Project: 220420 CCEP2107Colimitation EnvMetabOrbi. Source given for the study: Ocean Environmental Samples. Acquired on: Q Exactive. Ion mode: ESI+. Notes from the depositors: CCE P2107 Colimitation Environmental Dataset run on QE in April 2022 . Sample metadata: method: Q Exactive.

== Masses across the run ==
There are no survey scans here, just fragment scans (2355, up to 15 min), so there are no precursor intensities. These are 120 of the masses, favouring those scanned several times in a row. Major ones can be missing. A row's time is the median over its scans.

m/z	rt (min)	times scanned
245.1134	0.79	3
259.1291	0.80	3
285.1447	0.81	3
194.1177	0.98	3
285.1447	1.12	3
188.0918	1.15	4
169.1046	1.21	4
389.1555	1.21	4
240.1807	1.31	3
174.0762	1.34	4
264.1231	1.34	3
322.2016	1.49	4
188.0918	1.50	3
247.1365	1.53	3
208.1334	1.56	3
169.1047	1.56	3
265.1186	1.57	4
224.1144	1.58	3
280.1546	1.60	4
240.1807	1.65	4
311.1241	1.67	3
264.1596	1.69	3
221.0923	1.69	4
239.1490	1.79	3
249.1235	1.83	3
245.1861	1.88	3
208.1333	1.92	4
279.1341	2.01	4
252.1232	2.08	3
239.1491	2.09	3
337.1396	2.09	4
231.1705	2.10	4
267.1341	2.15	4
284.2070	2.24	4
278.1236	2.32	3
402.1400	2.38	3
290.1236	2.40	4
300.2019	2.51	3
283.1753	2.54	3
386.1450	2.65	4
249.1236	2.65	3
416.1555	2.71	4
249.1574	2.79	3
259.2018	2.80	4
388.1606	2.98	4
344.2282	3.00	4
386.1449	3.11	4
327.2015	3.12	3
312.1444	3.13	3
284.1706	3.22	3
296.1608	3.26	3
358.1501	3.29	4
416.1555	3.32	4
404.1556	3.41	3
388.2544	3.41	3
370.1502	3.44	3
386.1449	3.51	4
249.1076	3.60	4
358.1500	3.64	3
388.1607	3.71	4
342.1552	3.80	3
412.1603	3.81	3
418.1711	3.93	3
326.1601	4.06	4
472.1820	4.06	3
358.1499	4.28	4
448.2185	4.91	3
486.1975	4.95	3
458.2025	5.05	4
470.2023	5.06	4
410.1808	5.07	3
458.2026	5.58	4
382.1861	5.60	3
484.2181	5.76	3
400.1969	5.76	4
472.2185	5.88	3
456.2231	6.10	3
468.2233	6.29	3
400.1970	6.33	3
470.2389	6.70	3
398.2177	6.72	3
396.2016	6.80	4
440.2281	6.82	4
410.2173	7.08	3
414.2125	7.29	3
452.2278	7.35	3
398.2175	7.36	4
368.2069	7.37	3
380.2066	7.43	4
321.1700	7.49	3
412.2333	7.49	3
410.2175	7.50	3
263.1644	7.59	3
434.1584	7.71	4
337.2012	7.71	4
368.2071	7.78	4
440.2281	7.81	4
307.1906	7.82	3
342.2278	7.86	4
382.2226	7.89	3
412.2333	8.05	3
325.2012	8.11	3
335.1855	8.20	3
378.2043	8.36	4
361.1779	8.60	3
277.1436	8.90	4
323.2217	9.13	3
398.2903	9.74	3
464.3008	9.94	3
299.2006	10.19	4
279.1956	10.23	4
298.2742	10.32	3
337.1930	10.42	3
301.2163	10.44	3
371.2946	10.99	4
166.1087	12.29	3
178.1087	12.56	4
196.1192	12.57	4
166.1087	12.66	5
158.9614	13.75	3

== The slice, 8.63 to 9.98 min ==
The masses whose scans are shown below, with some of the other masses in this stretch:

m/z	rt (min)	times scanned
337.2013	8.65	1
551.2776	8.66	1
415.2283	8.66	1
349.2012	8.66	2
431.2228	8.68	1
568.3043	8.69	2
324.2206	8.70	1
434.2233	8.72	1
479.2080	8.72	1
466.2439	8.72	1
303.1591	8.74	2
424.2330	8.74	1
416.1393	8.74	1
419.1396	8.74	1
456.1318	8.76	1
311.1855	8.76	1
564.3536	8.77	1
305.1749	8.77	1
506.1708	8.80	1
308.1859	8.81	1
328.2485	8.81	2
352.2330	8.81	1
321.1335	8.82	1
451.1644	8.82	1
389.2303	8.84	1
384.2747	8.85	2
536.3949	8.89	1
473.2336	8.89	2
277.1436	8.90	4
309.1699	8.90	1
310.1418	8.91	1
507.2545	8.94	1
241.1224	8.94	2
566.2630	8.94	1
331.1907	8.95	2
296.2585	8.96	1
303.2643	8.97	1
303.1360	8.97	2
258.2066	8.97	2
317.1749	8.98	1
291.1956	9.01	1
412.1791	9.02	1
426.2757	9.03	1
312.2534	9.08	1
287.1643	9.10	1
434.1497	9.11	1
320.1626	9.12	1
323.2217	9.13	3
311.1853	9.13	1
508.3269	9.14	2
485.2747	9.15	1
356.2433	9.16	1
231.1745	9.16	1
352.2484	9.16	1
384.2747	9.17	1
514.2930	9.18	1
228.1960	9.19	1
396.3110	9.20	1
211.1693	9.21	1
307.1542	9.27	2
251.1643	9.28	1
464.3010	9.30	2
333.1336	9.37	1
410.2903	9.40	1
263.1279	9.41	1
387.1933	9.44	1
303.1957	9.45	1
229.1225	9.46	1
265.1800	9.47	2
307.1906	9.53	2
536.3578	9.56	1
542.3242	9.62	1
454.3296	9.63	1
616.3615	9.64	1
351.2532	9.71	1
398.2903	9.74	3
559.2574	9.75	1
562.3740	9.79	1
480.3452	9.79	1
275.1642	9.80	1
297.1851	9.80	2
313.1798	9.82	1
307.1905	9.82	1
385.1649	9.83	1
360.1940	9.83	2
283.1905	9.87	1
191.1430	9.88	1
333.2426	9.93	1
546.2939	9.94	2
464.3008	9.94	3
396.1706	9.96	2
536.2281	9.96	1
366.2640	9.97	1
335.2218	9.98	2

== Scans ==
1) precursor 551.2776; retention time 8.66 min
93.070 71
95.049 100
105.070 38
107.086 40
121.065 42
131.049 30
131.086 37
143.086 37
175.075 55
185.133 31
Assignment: Fragments with one fitting formula: 143.086 C11H11+, 131.086 C10H11+, 121.065 C8H9O+, 107.086 C8H11+, 105.070 C8H9+, 95.049 C6H7O+, 93.070 C7H9+. Ranked ion formulas (unconfirmed): C29H44O8P+ 0.21.

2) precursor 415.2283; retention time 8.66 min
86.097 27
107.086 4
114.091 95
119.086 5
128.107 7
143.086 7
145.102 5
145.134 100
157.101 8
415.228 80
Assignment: Fragments with one fitting formula: 157.101 C12H13+, 145.134 C7H17N2O+, 143.086 C11H11+, 128.107 C7H14NO+, 114.091 C6H12NO+, 86.097 C5H12N+. Possible markers: 86.097 (leucine or isoleucine immonium).

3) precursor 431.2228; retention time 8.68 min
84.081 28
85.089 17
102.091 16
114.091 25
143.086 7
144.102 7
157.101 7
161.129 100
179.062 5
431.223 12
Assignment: Fragments with one fitting formula: 161.129 C7H17N2O2+, 157.101 C12H13+, 144.102 C7H14NO2+, 143.086 C11H11+, 114.091 C6H12NO+, 102.091 C5H12NO+, 84.081 C5H10N+. Possible markers: 84.081 (lysine or pipecolate immonium). Ranked ion formulas (unconfirmed): C22H37Cl2N2O2+ 0.09.

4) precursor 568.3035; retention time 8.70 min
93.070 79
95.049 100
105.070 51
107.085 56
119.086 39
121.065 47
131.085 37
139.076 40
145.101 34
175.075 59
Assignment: Ranked ion formulas (unconfirmed): C29H47NO8P+ 0.51. If C29H47NO8P+: fragment formulas: 175.075 C11H11O2+, 145.101 C11H13+, 139.076 C8H11O2+, 131.085 C10H11+, 121.065 C8H9O+, 119.086 C9H11+, 107.085 C8H11+, 105.070 C8H9+, 95.049 C6H7O+, 93.070 C7H9+.

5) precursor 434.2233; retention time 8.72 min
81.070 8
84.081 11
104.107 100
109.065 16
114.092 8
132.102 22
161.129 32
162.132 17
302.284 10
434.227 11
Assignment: Fragments with one fitting formula: 161.129 C7H17N2O2+, 132.102 C6H14NO2+, 114.092 C6H12NO+, 109.065 C7H9O+, 104.107 C5H14NO+, 84.081 C5H10N+, 81.070 C6H9+. Possible markers: 104.107 (choline).

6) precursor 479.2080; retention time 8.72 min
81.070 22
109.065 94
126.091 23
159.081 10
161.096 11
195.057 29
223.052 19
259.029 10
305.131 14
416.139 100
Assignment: Fragments with one fitting formula: 126.091 C7H12NO+, 109.065 C7H9O+, 81.070 C6H9+.

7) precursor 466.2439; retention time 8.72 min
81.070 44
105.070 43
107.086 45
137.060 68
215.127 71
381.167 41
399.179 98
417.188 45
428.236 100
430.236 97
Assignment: Ion formula C24H36NO8+; adduct and structure open. This scan alone may not settle the call. Estimated probability 0.98.
Peak assignments: 81.070 C6H9+; 105.070 C8H9+; 107.086 C8H11+; 137.060 C8H9O2+; 215.127 C11H19O4+

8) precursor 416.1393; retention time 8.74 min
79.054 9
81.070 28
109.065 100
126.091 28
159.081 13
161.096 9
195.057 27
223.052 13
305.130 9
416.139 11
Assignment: Tentative composition C20H28Cl2NO4+. Estimated probability 0.62.
Peak assignments: 79.054 C6H7+; 81.070 C6H9+; 109.065 C7H9O+; 126.091 C7H12NO+; 159.081 C11H11O+; 161.096 C11H13O+; 195.057 C11H12ClO+; 223.052 C12H12ClO2+; 305.130 C18H22ClO2+; 416.139 C20H28Cl2NO4+ precursor

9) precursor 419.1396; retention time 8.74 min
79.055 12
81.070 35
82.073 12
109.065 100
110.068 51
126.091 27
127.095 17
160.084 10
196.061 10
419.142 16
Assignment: Fragments with one fitting formula: 126.091 C7H12NO+, 109.065 C7H9O+, 81.070 C6H9+, 79.055 C6H7+.

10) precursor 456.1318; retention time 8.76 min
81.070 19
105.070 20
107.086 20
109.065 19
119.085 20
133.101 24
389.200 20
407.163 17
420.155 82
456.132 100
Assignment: Ion C20H29Cl2NNaO5+, likely [M+Na]+ of C20H29Cl2NO5; structure open. Estimated probability 0.79.
Peak assignments: 81.070 C6H9+; 105.070 C8H9+; 107.086 C8H11+; 109.065 C7H9O+; 119.085 C9H11+; 133.101 C10H13+; 420.155 C20H28ClNNaO5+; 456.132 C20H29Cl2NNaO5+ precursor

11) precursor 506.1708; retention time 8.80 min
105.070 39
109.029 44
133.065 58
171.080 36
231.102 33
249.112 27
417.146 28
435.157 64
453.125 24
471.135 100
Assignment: Tentative composition C23H34Cl2NO7+. Estimated probability 0.75.
Peak assignments: 105.070 C8H9+; 109.029 C6H5O2+; 133.065 C9H9O+; 171.080 C12H11O+; 231.102 C14H15O3+; 249.112 C14H17O4+; 417.146 C20H29Cl2NO4+•; 435.157 C20H31Cl2NO5+•; 453.125 C23H27Cl2O5+; 471.135 C23H29Cl2O6+

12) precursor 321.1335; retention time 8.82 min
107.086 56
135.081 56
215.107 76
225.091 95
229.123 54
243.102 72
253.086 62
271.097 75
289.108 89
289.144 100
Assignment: Ion C17H21O6+, likely [M+H]+ of C17H20O6; structure open. Estimated probability 0.93.
Peak assignments: 107.086 C8H11+; 135.081 C9H11O+; 215.107 C14H15O2+; 225.091 C15H13O2+; 229.123 C15H17O2+; 243.102 C15H15O3+; 253.086 C16H13O3+; 271.097 C16H15O4+; 289.108 C16H17O5+

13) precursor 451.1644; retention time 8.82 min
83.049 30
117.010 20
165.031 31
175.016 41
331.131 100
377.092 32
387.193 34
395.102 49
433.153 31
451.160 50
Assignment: Losses from the precursor: H2O to 433.153, C4H8 to 395.102. Ranked ion formulas (unconfirmed): C19H33O8P2+ 0.78; C24H29NaO5P+ 0.08. Top candidate: [M+H]+ of C19H32O8P2. If C19H33O8P2+: assigned product ions: 433.153 C19H31O7P2+, 395.102 C15H25O8P2+, 377.092 C15H23O7P2+, 175.016 C6H8O4P+, 165.031 C5H10O4P+, 83.049 C5H7O+.

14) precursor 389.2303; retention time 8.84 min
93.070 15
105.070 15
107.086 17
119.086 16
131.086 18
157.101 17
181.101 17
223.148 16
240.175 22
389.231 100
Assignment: Ion C21H34NaO5+, likely [M+Na]+ of C21H34O5; structure open. Estimated probability 0.76.
Peak assignments: 93.070 C7H9+; 105.070 C8H9+; 107.086 C8H11+; 119.086 C9H11+; 131.086 C10H11+; 157.101 C12H13+; 181.101 C14H13+; 389.231 C21H34NaO5+ precursor

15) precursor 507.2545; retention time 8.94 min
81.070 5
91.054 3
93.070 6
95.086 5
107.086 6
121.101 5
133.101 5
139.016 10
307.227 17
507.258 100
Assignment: Fragments with one fitting formula: 133.101 C10H13+, 121.101 C9H13+, 107.086 C8H11+, 95.086 C7H11+, 93.070 C7H9+, 91.054 C7H7+, 81.070 C6H9+. Possible markers: 91.054 (benzyl or tropylium).

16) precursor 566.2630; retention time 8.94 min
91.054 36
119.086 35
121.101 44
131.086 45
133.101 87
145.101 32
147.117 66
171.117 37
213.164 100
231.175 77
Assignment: Tentatively the lipid SQMG 16:4 (C25H40O11S, [M+NH4]+). Estimated probability 0.56.
Peak assignments: 91.054 C7H7+; 119.086 C9H11+; 121.101 C9H13+; 131.086 C10H11+; 133.101 C10H13+; 145.101 C11H13+; 147.117 C11H15+; 171.117 C13H15+; 213.164 C16H21+; 231.175 C16H23O+

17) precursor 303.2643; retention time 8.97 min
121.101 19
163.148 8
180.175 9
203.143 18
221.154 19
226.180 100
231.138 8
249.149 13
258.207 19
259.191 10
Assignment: Tentative composition C16H35N2O3+. Estimated probability 0.60.
Peak assignments: 121.101 C9H13+; 163.148 C12H19+; 226.180 C13H24NO2+; 258.207 C14H28NO3+

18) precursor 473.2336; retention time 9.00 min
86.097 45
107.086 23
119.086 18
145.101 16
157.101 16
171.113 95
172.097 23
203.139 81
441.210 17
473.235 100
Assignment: Fragments with one fitting formula: 172.097 C8H14NO3+, 171.113 C8H15N2O2+, 157.101 C12H13+, 145.101 C11H13+, 119.086 C9H11+, 107.086 C8H11+, 86.097 C5H12N+. Possible markers: 86.097 (leucine or isoleucine immonium). Ranked ion formulas (unconfirmed): C18H37N2O12+ 0.10.

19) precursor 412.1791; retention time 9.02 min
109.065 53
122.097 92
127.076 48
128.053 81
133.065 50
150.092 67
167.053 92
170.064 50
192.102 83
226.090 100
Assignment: Tentative composition C20H30NO6S+. Estimated probability 0.78.
Peak assignments: 109.065 C7H9O+; 122.097 C8H12N+; 127.076 C7H11O2+; 128.053 C6H10NS+; 133.065 C9H9O+; 150.092 C9H12NO+; 167.053 C9H11OS+; 170.064 C8H12NOS+; 192.102 C11H14NO2+; 226.090 C11H16NO2S+

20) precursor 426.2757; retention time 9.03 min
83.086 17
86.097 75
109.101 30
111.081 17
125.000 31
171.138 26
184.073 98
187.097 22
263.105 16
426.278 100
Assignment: Tentative composition C23H41NO4P+. Estimated probability 0.53.
Peak assignments: 83.086 C6H11+; 86.097 C5H12N+; 109.101 C8H13+; 111.081 C7H11O+; 125.000 C2H6O4P+; 184.073 C5H15NO4P+; 426.278 C23H41NO4P+ precursor

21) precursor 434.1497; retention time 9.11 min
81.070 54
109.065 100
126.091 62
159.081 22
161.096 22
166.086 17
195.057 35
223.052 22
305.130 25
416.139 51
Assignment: Ion C20H30Cl2NO5+, likely [M+H]+ of C20H29Cl2NO5; structure open. This scan alone may not settle the call. Estimated probability 0.84.
Peak assignments: 81.070 C6H9+; 109.065 C7H9O+; 126.091 C7H12NO+; 159.081 C11H11O+; 161.096 C11H13O+; 166.086 C9H12NO2+; 195.057 C11H12ClO+; 223.052 C12H12ClO2+; 305.130 C18H22ClO2+; 416.139 C20H28Cl2NO4+

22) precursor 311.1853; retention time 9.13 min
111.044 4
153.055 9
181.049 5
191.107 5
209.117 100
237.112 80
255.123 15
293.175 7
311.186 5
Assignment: Tentative composition C17H27O5+. Estimated probability 0.83.
Peak assignments: 111.044 C6H7O2+; 153.055 C8H9O3+; 181.049 C9H9O4+; 191.107 C12H15O2+; 209.117 C12H17O3+; 237.112 C13H17O4+; 255.123 C13H19O5+; 293.175 C17H25O4+; 311.186 C17H27O5+ precursor

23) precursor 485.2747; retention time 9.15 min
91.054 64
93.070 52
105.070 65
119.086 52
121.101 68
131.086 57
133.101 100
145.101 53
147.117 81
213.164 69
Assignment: Tentatively the lipid MGMG 16:4 (C25H40O9, [M+H]+). Estimated probability 0.60.
Peak assignments: 91.054 C7H7+; 93.070 C7H9+; 105.070 C8H9+; 119.086 C9H11+; 121.101 C9H13+; 131.086 C10H11+; 133.101 C10H13+; 145.101 C11H13+; 147.117 C11H15+; 213.164 C16H21+

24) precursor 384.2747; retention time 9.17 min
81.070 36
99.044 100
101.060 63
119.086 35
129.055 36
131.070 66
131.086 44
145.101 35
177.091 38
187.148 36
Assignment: Tentatively the lipid FA 20:4;O3 methyl ester (C21H34O5, [M+NH4]+). Estimated probability 0.68.
Peak assignments: 81.070 C6H9+; 99.044 C5H7O2+; 101.060 C5H9O2+; 119.086 C9H11+; 129.055 C6H9O3+; 131.070 C6H11O3+; 131.086 C10H11+; 145.101 C11H13+; 177.091 C11H13O2+; 187.148 C14H19+

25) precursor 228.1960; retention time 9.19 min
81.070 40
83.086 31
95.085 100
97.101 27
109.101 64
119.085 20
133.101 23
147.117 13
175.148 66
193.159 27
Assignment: Ion formula C13H26NO2+; adduct and structure open. Estimated probability 1.00.
Peak assignments: 81.070 C6H9+; 83.086 C6H11+; 95.085 C7H11+; 97.101 C7H13+; 109.101 C8H13+; 119.085 C9H11+; 133.101 C10H13+; 147.117 C11H15+; 175.148 C13H19+; 193.159 C13H21O+

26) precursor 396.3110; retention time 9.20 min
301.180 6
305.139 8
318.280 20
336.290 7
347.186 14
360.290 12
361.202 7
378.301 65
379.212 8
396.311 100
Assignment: Ion formula C23H42NO4+; adduct and structure open. Estimated probability 1.00.
Peak assignments: 318.280 C21H36NO+; 336.290 C21H38NO2+; 360.290 C23H38NO2+; 378.301 C23H40NO3+; 396.311 C23H42NO4+ precursor

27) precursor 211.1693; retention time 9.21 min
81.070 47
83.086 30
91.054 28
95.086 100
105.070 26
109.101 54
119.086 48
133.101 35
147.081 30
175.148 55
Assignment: Ion formula C13H23O2+; adduct and structure open. Estimated probability 1.00.
Peak assignments: 81.070 C6H9+; 83.086 C6H11+; 91.054 C7H7+; 95.086 C7H11+; 105.070 C8H9+; 109.101 C8H13+; 133.101 C10H13+; 175.148 C13H19+

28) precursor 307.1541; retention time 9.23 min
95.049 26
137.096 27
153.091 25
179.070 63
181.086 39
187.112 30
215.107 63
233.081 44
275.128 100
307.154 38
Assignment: Ion C17H23O5+, likely [M+H]+ of C17H22O5; structure open. Estimated probability 0.92.
Peak assignments: 95.049 C6H7O+; 137.096 C9H13O+; 153.091 C9H13O2+; 179.070 C10H11O3+; 181.086 C10H13O3+; 187.112 C13H15O+; 215.107 C14H15O2+; 233.081 C13H13O4+; 275.128 C16H19O4+; 307.154 C17H23O5+ precursor

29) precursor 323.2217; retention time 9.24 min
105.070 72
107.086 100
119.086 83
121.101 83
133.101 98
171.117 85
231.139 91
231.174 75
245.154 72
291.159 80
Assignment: Tentative composition C19H31O4+. Estimated probability 0.82.
Peak assignments: 105.070 C8H9+; 107.086 C8H11+; 119.086 C9H11+; 121.101 C9H13+; 133.101 C10H13+; 171.117 C13H15+; 231.174 C16H23O+; 245.154 C16H21O2+

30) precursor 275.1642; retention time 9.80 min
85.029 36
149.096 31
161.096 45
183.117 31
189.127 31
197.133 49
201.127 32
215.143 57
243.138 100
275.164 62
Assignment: Ion formula C17H23O3+; adduct and structure open. Estimated probability 1.00.
Peak assignments: 85.029 C4H5O2+; 149.096 C10H13O+; 161.096 C11H13O+; 183.117 C14H15+; 189.127 C13H17O+; 197.133 C15H17+; 201.127 C14H17O+; 215.143 C15H19O+; 243.138 C16H19O2+; 275.164 C17H23O3+ precursor

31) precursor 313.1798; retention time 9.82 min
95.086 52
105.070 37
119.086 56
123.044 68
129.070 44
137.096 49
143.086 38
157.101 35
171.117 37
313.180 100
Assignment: Ion formula C20H25O3+; adduct and structure open. Estimated probability 1.00.
Peak assignments: 95.086 C7H11+; 105.070 C8H9+; 119.086 C9H11+; 123.044 C7H7O2+; 129.070 C10H9+; 137.096 C9H13O+; 143.086 C11H11+; 157.101 C12H13+; 171.117 C13H15+; 313.180 C20H25O3+ precursor

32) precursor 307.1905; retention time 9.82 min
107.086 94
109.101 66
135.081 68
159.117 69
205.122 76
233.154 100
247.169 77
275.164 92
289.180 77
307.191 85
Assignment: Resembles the [M+H]+ spectrum of Damsin (C=C1C(=O)OC2C1CCC(C)C1CCC(=O)C12C, m/z 249.1485); the precursor differs by +C3H6O. Likely C18H26O4, observed as [M+H]+. The formula is firmer than the structure.
Peak assignments: 107.086 C8H11+; 135.081 C9H11O+; 159.117 C12H15+; 205.122 C13H17O2+; 233.154 C15H21O2+; 247.169 C16H23O2+; 289.180 C18H25O3+; 307.191 C18H27O4+ precursor

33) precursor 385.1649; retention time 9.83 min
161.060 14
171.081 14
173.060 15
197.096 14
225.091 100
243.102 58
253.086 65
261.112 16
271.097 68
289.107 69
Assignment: Ion formula C22H25O6+; adduct and structure open. Estimated probability 0.99.
Peak assignments: 161.060 C10H9O2+; 171.081 C12H11O+; 173.060 C11H9O2+; 197.096 C14H13O+; 225.091 C15H13O2+; 243.102 C15H15O3+; 253.086 C16H13O3+; 261.112 C15H17O4+; 271.097 C16H15O4+; 289.107 C16H17O5+

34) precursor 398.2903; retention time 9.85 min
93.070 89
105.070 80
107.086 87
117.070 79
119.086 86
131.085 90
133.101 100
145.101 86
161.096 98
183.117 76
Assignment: Ion formula C22H40NO5+; adduct and structure open. Estimated probability 1.00.
Peak assignments: 93.070 C7H9+; 105.070 C8H9+; 107.086 C8H11+; 117.070 C9H9+; 119.086 C9H11+; 131.085 C10H11+; 133.101 C10H13+; 145.101 C11H13+; 161.096 C11H13O+; 183.117 C14H15+

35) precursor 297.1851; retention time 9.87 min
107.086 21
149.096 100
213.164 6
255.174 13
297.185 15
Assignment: Ion formula C20H25O2+; adduct and structure open. Estimated probability 1.00.
Peak assignments: 107.086 C8H11+; 149.096 C10H13O+; 213.164 C16H21+; 255.174 C18H23O+; 297.185 C20H25O2+ precursor

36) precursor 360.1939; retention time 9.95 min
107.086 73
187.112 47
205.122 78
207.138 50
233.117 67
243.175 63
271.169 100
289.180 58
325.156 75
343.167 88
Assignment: Ion formula C18H31ClNO4+; adduct and structure open. Estimated probability 0.91.
Peak assignments: 107.086 C8H11+; 187.112 C13H15O+; 207.138 C13H19O2+; 243.175 C17H23O+; 325.156 C18H26ClO3+; 343.167 C18H28ClO4+

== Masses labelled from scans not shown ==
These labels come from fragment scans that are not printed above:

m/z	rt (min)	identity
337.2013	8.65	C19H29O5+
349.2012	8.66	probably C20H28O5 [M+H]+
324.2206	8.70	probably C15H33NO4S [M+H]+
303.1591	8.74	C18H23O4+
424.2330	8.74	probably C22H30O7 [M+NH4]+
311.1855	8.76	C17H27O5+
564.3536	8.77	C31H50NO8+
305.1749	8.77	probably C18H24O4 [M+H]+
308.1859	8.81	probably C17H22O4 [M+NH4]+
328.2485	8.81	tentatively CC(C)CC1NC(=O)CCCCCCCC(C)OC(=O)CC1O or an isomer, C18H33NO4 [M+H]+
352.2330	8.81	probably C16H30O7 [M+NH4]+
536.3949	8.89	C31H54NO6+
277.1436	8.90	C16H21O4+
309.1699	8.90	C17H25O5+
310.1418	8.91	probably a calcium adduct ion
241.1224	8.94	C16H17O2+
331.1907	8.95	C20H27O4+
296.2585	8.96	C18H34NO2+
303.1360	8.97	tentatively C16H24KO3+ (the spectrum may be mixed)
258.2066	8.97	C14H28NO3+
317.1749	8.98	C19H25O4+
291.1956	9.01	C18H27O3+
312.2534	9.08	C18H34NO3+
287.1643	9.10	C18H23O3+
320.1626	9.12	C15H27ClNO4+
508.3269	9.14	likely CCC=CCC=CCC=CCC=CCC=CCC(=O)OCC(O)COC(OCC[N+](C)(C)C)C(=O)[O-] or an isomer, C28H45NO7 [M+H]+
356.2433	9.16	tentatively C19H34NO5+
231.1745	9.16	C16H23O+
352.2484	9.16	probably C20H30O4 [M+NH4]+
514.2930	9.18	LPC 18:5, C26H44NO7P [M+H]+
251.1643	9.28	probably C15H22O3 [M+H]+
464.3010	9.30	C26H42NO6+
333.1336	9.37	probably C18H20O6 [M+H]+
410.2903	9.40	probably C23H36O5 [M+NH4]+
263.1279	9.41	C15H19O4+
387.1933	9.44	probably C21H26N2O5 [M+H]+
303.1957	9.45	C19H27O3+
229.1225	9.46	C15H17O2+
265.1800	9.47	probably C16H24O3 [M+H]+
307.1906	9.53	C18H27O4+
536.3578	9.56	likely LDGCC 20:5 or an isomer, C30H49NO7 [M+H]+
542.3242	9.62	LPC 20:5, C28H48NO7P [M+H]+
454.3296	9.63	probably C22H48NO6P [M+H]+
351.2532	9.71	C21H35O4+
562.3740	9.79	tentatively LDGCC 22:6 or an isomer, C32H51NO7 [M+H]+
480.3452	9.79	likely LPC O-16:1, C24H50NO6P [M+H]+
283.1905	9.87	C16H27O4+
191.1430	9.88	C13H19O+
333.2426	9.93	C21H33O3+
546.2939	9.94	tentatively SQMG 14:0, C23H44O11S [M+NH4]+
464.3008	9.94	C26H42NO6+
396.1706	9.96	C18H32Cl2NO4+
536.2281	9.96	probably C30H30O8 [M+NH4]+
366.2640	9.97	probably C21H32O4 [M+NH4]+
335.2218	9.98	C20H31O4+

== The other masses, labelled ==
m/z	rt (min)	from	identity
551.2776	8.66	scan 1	unknown
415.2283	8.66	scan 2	unknown
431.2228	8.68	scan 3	unknown
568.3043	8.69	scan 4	unknown
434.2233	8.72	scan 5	unknown
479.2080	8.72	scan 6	unknown
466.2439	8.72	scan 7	probably C24H36NO8+
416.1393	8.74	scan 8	tentatively C20H28Cl2NO4+
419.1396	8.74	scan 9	unknown
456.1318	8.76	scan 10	probably C20H29Cl2NO5 [M+Na]+
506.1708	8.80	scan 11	tentatively C23H34Cl2NO7+
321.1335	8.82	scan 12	probably C17H20O6 [M+H]+
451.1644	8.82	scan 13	unknown
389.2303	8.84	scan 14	probably C21H34O5 [M+Na]+
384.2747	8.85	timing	probably [M+NH4]+ of the molecule that gives 389.2303 (C21H34O5)
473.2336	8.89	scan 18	unknown
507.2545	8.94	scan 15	unknown
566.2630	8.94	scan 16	tentatively SQMG 16:4, C25H40O11S [M+NH4]+
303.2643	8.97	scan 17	tentatively C16H35N2O3+
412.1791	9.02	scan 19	tentatively C20H30NO6S+
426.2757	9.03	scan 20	tentatively C23H41NO4P+
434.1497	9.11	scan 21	probably C20H29Cl2NO5 [M+H]+
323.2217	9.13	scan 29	tentatively C19H31O4+
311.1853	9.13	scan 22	tentatively C17H27O5+
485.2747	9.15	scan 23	tentatively MGMG 16:4, C25H40O9 [M+H]+
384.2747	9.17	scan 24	tentatively FA 20:4;O3 methyl ester, C21H34O5 [M+NH4]+
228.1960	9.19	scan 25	C13H26NO2+
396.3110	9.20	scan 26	C23H42NO4+
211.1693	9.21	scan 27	C13H23O2+
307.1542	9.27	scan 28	probably C17H22O5 [M+H]+
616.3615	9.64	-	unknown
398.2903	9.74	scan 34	C22H40NO5+
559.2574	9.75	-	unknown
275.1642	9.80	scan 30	C17H23O3+
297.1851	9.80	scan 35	C20H25O2+
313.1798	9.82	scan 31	C20H25O3+
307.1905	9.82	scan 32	probably C18H26O4 [M+H]+
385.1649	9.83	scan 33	C22H25O6+
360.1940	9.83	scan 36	C18H31ClNO4+

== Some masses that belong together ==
- At 8.84 min, 2 masses probably come from one molecule, C21H34O5: 389.2303 [M+Na]+ and 384.2747 [M+NH4]+.